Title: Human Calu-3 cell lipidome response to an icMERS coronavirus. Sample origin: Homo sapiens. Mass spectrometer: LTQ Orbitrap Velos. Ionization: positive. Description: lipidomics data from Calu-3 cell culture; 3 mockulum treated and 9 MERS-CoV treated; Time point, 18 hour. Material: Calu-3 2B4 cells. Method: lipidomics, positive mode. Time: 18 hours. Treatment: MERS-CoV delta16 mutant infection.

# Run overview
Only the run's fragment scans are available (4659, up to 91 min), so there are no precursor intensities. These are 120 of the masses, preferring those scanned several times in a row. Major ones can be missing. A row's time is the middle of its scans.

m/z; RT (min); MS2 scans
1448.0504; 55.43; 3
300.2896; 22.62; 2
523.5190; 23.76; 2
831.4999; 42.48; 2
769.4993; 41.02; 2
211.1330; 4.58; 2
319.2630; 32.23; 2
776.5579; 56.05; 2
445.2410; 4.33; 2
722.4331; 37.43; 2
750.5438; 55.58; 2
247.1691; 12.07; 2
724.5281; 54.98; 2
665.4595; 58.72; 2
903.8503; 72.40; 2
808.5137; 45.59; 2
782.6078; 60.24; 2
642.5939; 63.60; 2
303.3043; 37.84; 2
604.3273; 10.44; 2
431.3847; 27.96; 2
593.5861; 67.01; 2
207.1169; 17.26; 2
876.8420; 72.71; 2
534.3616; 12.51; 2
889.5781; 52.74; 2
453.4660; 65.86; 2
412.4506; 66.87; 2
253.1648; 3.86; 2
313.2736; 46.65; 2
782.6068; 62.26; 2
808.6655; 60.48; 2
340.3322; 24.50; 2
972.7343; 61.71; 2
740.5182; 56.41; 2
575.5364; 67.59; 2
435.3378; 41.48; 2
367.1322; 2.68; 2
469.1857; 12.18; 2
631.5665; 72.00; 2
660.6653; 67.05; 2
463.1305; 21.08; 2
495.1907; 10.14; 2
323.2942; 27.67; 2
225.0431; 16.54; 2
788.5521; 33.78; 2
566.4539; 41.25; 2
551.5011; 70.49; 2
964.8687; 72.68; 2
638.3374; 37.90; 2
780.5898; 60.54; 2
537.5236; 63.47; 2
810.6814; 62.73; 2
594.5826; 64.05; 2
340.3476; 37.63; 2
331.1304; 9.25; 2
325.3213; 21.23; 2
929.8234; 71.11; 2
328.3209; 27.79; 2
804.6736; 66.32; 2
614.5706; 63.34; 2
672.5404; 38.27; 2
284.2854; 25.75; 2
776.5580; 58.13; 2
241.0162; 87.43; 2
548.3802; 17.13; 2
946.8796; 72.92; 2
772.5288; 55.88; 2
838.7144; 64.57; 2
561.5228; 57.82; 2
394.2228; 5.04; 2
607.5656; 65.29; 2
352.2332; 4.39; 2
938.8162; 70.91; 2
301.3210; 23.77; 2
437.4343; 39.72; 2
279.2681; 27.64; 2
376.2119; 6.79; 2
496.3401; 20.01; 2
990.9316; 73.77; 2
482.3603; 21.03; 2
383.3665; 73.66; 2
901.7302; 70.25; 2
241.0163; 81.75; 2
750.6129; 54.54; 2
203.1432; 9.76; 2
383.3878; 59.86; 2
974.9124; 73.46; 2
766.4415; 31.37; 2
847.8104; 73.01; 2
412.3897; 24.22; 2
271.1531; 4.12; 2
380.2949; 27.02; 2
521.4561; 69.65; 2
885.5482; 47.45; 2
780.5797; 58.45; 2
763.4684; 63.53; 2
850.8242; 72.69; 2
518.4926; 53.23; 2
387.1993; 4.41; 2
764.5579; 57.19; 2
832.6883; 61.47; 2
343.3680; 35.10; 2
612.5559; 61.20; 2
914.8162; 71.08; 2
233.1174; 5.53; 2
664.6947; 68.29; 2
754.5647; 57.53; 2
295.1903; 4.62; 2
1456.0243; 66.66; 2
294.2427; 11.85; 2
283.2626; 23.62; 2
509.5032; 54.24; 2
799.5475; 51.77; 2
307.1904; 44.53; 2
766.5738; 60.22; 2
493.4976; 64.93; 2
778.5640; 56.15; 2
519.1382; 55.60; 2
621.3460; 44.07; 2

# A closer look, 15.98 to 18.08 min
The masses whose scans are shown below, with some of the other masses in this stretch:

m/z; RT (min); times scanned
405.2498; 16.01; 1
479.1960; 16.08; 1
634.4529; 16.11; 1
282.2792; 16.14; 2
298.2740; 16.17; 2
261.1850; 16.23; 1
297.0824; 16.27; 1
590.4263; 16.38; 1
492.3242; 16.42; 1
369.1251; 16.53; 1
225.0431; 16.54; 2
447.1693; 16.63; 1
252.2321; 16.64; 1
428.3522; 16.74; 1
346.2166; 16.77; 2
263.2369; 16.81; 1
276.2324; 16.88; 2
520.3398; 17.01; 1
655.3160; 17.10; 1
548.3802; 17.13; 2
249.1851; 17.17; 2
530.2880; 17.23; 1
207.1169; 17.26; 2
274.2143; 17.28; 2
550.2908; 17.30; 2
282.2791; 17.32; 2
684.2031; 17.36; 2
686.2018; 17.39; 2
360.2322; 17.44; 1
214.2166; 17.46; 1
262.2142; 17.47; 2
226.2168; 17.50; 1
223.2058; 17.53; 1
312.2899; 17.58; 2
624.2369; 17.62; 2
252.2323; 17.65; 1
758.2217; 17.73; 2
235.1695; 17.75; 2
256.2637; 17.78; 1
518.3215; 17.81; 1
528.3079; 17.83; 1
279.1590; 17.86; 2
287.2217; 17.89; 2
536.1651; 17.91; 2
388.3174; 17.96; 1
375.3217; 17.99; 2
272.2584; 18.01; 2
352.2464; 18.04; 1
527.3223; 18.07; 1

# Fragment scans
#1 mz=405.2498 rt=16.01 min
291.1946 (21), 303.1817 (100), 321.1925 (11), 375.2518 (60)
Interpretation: Tentative formulas, best first: C21H33N4O4+ 0.36.

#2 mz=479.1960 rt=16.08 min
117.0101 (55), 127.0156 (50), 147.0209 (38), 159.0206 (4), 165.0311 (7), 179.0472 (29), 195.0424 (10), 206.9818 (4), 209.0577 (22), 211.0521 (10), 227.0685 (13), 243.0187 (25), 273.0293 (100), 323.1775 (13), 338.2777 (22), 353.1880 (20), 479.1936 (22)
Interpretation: Ion C21H37O8P2+, likely [M+H]+ of C21H36O8P2; structure open. Confidence 0.80.
Structure candidates for C21H36O8P2 [M+H]+, most likely first: 0.13 COP(=O)(OC)OCC1(CO)COP(Oc2ccc(C(C)(C)C)cc2C(C)(C)C)OC1 (in silico); 0.87 something else
Peak assignments: 127.0156: C2H8O4P+; 147.0209: C5H8O3P+; 159.0206: C6H8O3P+; 165.0311: C5H10O4P+; 179.0472: C6H12O4P+; 195.0424: C6H12O5P+; 206.9818: C2H9O7P2+; 209.0577: C7H14O5P+; 211.0521: C10H12O3P+; 243.0187: C6H13O6P2+; 273.0293: C7H15O7P2+; 323.1775: C18H28O3P+; 353.1880: C19H30O4P+; 479.1936: precursor

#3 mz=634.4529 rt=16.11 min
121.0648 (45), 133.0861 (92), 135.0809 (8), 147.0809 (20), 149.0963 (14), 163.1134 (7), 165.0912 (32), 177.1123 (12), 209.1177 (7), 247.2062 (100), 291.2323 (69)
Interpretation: Tentatively Nonoxynol-9, CCCCCCCCCc1ccc(OCCOCCOCCOCCOCCOCCOCCOCCOCCO)cc1 (C33H60O10, [M+NH4]+). Confidence 0.65. Class: Phenol ethers.
Structure candidates for C33H60O10 [M+NH4]+, most likely first: 0.65 Nonoxynol-9, CCCCCCCCCc1ccc(OCCOCCOCCOCCOCCOCCOCCOCCOCCO)cc1; 0.06 CCC(C)CC(C)(CC)c1ccc(OCCOCCOCCOCCOCCOCCOCCOCCOCCO)cc1; 0.05 CCC(C)CCC(CC)c1ccc(OCCOCCOCCOCCOCCOCCOCCOCCOCCO)cc1; 0.04 CCCCCCC(C)(C)c1ccc(OCCOCCOCCOCCOCCOCCOCCOCCOCCO)cc1; 0.20 something else
Peak assignments: 121.0648: C8H9O+; 133.0861: C6H13O3+; 135.0809: C9H11O+; 147.0809: C10H11O+; 149.0963: C10H13O+; 165.0912: C10H13O2+; 177.1123: C8H17O4+; 209.1177: C12H17O3+; 247.2062: C17H27O+; 291.2323: C19H31O2+

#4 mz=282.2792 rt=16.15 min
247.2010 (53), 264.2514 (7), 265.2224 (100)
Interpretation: Tentative composition C18H36NO+. Much of the strong signal is not assigned to this ion.

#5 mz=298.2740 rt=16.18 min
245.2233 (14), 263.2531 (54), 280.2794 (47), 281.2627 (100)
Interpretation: Tentative composition C18H36NO2+. Much of the strong signal is not assigned to this ion.

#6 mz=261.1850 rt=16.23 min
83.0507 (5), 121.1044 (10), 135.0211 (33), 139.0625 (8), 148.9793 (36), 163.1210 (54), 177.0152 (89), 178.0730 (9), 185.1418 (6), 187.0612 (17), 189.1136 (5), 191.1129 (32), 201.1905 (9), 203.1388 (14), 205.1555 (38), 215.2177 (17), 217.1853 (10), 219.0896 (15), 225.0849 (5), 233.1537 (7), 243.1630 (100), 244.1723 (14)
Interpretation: Tentative composition C17H25O2+. A better scan would help confirm this. Much of the strong signal is not assigned to this ion.

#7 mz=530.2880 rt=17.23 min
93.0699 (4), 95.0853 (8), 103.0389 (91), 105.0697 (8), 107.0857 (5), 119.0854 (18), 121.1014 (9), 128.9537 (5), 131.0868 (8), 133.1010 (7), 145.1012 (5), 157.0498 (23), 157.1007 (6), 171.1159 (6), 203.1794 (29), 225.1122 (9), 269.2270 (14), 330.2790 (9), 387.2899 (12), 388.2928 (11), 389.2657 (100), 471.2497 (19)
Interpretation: Ion formula C26H45NO8P+; adduct and structure open. Confidence 0.98. Class: Glycerophospholipids.
Peak assignments: 93.0699: C7H9+; 95.0853: C7H11+; 103.0389: C4H7O3+; 105.0697: C8H9+; 107.0857: C8H11+; 119.0854: C9H11+; 121.1014: C9H13+; 133.1010: C10H13+; 145.1012: C11H13+; 157.0498: C7H9O4+; 157.1007: C12H13+; 203.1794: C15H23+; 225.1122: C12H17O4+; 269.2270: C20H29+; 330.2790: C22H36NO+; 387.2899: C25H39O3+; 471.2497: C24H40O7P+ loss of C2H5NO

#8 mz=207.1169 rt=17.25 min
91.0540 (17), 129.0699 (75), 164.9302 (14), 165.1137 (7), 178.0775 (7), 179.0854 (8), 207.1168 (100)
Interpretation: Tentative composition C16H15+. The call may need more than this one scan. Confidence 0.84.
Peak assignments: 91.0540: C7H7+; 129.0699: C10H9+ loss of C6H6; 179.0854: C14H11+ loss of C2H4; 207.1168: precursor

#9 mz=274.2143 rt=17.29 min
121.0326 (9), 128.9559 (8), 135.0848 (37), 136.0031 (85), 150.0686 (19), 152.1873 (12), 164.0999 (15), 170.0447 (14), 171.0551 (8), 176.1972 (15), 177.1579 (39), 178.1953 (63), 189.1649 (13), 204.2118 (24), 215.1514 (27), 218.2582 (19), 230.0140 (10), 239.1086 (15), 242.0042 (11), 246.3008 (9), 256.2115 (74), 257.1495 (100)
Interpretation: Ion formula C16H29NNaO+; adduct and structure open. Another ion of the same compound would help confirm this.

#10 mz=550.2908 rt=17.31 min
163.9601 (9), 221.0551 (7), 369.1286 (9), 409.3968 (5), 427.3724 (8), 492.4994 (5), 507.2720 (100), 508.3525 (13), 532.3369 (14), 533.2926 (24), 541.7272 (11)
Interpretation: Likely the lipid LPE 22:5 (C27H46NO7P, [M+Na]+). A better scan would help confirm this. Confidence 0.76.
Peak assignments: 221.0551: C6H15NaO5P+; 507.2720: C25H43NNaO6P+•

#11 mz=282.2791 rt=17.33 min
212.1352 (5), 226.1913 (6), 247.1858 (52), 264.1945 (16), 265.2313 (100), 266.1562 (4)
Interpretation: Tentative composition C18H36NO+. Much of the strong signal is not assigned to this ion.

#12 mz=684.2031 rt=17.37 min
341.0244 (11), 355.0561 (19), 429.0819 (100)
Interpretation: Reads as siloxane background ion. A better scan would help confirm this. Confidence 0.93.

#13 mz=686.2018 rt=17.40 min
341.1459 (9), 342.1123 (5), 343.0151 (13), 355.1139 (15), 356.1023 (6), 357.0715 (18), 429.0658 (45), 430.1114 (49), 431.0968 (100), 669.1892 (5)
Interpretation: Reads as siloxane background ion. A better scan would help confirm this. Confidence 0.93.

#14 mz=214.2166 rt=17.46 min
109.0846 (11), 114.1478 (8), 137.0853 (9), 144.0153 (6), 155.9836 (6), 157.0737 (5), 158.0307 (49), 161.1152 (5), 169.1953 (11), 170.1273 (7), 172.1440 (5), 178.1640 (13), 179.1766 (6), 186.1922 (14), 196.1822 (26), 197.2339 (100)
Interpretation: Neutral losses: CH3NO to 169.1953. By mass alone: 169.1953 C12H25+.

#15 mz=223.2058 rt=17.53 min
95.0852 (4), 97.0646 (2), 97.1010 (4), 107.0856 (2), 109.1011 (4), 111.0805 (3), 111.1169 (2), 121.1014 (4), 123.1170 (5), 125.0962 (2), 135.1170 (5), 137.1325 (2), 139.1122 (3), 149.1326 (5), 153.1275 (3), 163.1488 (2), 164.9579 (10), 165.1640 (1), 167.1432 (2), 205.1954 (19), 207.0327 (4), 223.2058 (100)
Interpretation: Ion C15H27O+, likely [M+H]+ of C15H26O; structure open. Confidence 0.81.
Peak assignments: 95.0852: C7H11+; 97.0646: C6H9O+; 97.1010: C7H13+; 107.0856: C8H11+; 109.1011: C8H13+; 111.0805: C7H11O+; 111.1169: C8H15+; 121.1014: C9H13+; 123.1170: C9H15+; 125.0962: C8H13O+ loss of C7H14; 135.1170: C10H15+ loss of C5H12O; 137.1325: C10H17+ loss of C5H10O; 139.1122: C9H15O+ loss of C6H12; 149.1326: C11H17+ loss of C4H10O; 153.1275: C10H17O+ loss of C5H10; 163.1488: C12H19+ loss of C3H8O; 165.1640: C12H21+ loss of C3H6O; 167.1432: C11H19O+ loss of C4H8; 205.1954: C15H25+ loss of H2O; 223.2058: precursor

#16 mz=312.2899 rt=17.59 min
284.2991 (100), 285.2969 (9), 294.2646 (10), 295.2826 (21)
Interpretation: Ion formula C19H38NO2+; adduct and structure open. A better scan would help confirm this.

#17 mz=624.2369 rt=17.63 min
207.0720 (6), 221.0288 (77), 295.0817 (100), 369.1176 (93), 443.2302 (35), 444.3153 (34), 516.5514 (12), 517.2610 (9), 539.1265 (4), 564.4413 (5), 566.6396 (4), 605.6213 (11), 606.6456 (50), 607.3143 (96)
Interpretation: Reads as siloxane background ion. A better scan would help confirm this. Confidence 0.93.

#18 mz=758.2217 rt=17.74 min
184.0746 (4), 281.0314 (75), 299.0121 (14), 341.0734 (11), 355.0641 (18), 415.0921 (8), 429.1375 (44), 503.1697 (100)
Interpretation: Reads as siloxane background ion. A better scan would help confirm this. Confidence 0.93.

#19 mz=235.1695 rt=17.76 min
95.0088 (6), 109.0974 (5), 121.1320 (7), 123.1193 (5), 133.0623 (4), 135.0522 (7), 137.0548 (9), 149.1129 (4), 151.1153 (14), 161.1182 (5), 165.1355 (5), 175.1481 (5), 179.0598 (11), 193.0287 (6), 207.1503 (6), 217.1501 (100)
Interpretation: Ion formula C15H23O2+; adduct and structure open. A better scan would help confirm this. Much of the strong signal is not assigned to this ion.

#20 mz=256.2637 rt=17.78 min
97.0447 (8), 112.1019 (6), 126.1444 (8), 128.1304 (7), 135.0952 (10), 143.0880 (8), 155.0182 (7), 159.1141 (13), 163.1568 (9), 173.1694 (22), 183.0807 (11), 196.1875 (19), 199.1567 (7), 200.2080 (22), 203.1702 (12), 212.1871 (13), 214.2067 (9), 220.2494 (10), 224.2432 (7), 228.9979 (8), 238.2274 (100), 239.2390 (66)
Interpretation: Tentative composition C16H34NO+.

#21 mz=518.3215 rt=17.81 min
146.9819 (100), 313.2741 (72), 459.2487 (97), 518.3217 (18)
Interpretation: A weak lead: LPC 16:0, C24H50NO7P, [M+Na]+. Confidence 0.64.
Peak assignments: 146.9819: C2H5NaO4P+; 313.2741: C19H37O3+; 459.2487: C21H41NaO7P+ loss of C3H9N; 518.3217: precursor

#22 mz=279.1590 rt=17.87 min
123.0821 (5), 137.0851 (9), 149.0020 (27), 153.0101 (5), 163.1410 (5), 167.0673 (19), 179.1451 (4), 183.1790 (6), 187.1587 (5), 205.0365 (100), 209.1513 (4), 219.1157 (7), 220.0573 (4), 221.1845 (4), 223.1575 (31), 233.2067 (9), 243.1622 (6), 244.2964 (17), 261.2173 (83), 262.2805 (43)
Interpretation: Tentative composition C16H23O4+. Much of the strong signal is not assigned to this ion.

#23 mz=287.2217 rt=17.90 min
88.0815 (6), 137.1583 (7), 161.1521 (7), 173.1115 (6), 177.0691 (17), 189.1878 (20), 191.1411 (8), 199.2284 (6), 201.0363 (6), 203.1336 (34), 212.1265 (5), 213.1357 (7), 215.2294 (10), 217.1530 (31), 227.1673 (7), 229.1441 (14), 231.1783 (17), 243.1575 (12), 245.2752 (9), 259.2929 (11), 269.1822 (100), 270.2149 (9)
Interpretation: Ion formula C16H31O4+; adduct and structure open. A better scan would help confirm this. Much of the strong signal is not assigned to this ion.

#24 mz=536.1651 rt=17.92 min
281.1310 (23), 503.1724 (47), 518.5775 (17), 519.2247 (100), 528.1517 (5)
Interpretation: Reads as siloxane background ion. A better scan would help confirm this. Confidence 0.93.

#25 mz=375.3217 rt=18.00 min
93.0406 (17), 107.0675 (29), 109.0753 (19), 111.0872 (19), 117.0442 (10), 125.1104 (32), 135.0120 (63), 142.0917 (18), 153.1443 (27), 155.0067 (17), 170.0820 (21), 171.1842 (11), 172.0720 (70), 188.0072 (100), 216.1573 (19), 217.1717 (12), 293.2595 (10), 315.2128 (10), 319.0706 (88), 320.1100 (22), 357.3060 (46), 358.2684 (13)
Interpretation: By mass alone: 170.0820 C8H12NO3+, 117.0442 C7H5N2+.

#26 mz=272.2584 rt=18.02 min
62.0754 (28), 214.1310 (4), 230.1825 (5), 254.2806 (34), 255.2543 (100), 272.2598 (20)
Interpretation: Tentative composition C16H34NO2+. A better scan would help confirm this.

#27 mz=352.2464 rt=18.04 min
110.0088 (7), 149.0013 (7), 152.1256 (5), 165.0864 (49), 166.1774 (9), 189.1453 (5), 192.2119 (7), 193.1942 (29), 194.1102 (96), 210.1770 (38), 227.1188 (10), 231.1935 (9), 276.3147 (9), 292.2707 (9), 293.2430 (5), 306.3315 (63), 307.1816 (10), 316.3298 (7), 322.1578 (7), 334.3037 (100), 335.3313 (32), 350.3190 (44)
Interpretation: Tentative composition C18H35NNaO4+. A better scan would help confirm this. Much of the strong signal is not assigned to this ion.

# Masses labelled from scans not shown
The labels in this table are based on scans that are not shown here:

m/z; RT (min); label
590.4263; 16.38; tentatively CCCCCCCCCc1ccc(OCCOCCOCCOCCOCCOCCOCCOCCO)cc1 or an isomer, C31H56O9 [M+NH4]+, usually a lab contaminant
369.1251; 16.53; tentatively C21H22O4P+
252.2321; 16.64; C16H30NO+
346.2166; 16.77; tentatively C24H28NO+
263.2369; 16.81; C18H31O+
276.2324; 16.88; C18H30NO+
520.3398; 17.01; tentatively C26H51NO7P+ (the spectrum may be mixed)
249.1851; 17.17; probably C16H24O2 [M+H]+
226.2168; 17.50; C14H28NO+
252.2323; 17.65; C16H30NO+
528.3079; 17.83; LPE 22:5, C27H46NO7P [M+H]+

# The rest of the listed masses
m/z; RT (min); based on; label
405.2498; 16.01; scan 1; unknown
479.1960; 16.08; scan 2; probably C21H36O8P2 [M+H]+
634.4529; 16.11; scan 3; tentatively Nonoxynol-9, C33H60O10 [M+NH4]+, usually a lab contaminant
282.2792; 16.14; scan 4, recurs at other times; tentatively C18H36NO+ (the spectrum may be mixed) (perhaps background, or a peak's tail)
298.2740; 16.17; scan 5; tentatively C18H36NO2+ (the spectrum may be mixed)
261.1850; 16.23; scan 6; tentatively C17H25O2+ (the spectrum may be mixed)
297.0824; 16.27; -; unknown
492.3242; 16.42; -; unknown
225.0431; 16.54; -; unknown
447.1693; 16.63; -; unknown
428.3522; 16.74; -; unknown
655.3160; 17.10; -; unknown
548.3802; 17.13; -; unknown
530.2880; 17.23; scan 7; C26H45NO8P+
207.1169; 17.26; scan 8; tentatively C16H15+
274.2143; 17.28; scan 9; probably C16H29NNaO+
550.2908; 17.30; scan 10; likely LPE 22:5, C27H46NO7P [M+Na]+
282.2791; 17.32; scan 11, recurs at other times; tentatively C18H36NO+ (the spectrum may be mixed) (perhaps background, or a peak's tail)
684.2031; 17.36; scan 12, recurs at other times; probably a siloxane background ion (perhaps background, or a peak's tail)
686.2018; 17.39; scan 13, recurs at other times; probably a siloxane background ion (perhaps background, or a peak's tail)
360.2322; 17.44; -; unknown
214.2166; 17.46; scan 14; unknown
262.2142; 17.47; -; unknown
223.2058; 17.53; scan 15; probably C15H26O [M+H]+
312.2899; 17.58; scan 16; probably C19H38NO2+
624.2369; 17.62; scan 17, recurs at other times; probably a siloxane background ion (perhaps background, or a peak's tail)
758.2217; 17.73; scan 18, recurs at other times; probably a siloxane background ion (perhaps background, or a peak's tail)
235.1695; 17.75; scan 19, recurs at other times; probably C15H23O2+ (the spectrum may be mixed) (perhaps background, or a peak's tail)
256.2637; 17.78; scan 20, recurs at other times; tentatively C16H34NO+ (perhaps background, or a peak's tail)
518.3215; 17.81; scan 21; tentatively LPC 16:0, C24H50NO7P [M+Na]+
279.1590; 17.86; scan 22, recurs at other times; tentatively C16H23O4+ (the spectrum may be mixed) (perhaps background, or a peak's tail)
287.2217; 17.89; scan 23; probably C16H31O4+ (the spectrum may be mixed)
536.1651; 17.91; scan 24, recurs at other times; probably a siloxane background ion (perhaps background, or a peak's tail)
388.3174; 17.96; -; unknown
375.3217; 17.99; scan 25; unknown
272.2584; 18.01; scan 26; tentatively C16H34NO2+
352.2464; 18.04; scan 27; tentatively C18H35NNaO4+ (the spectrum may be mixed)
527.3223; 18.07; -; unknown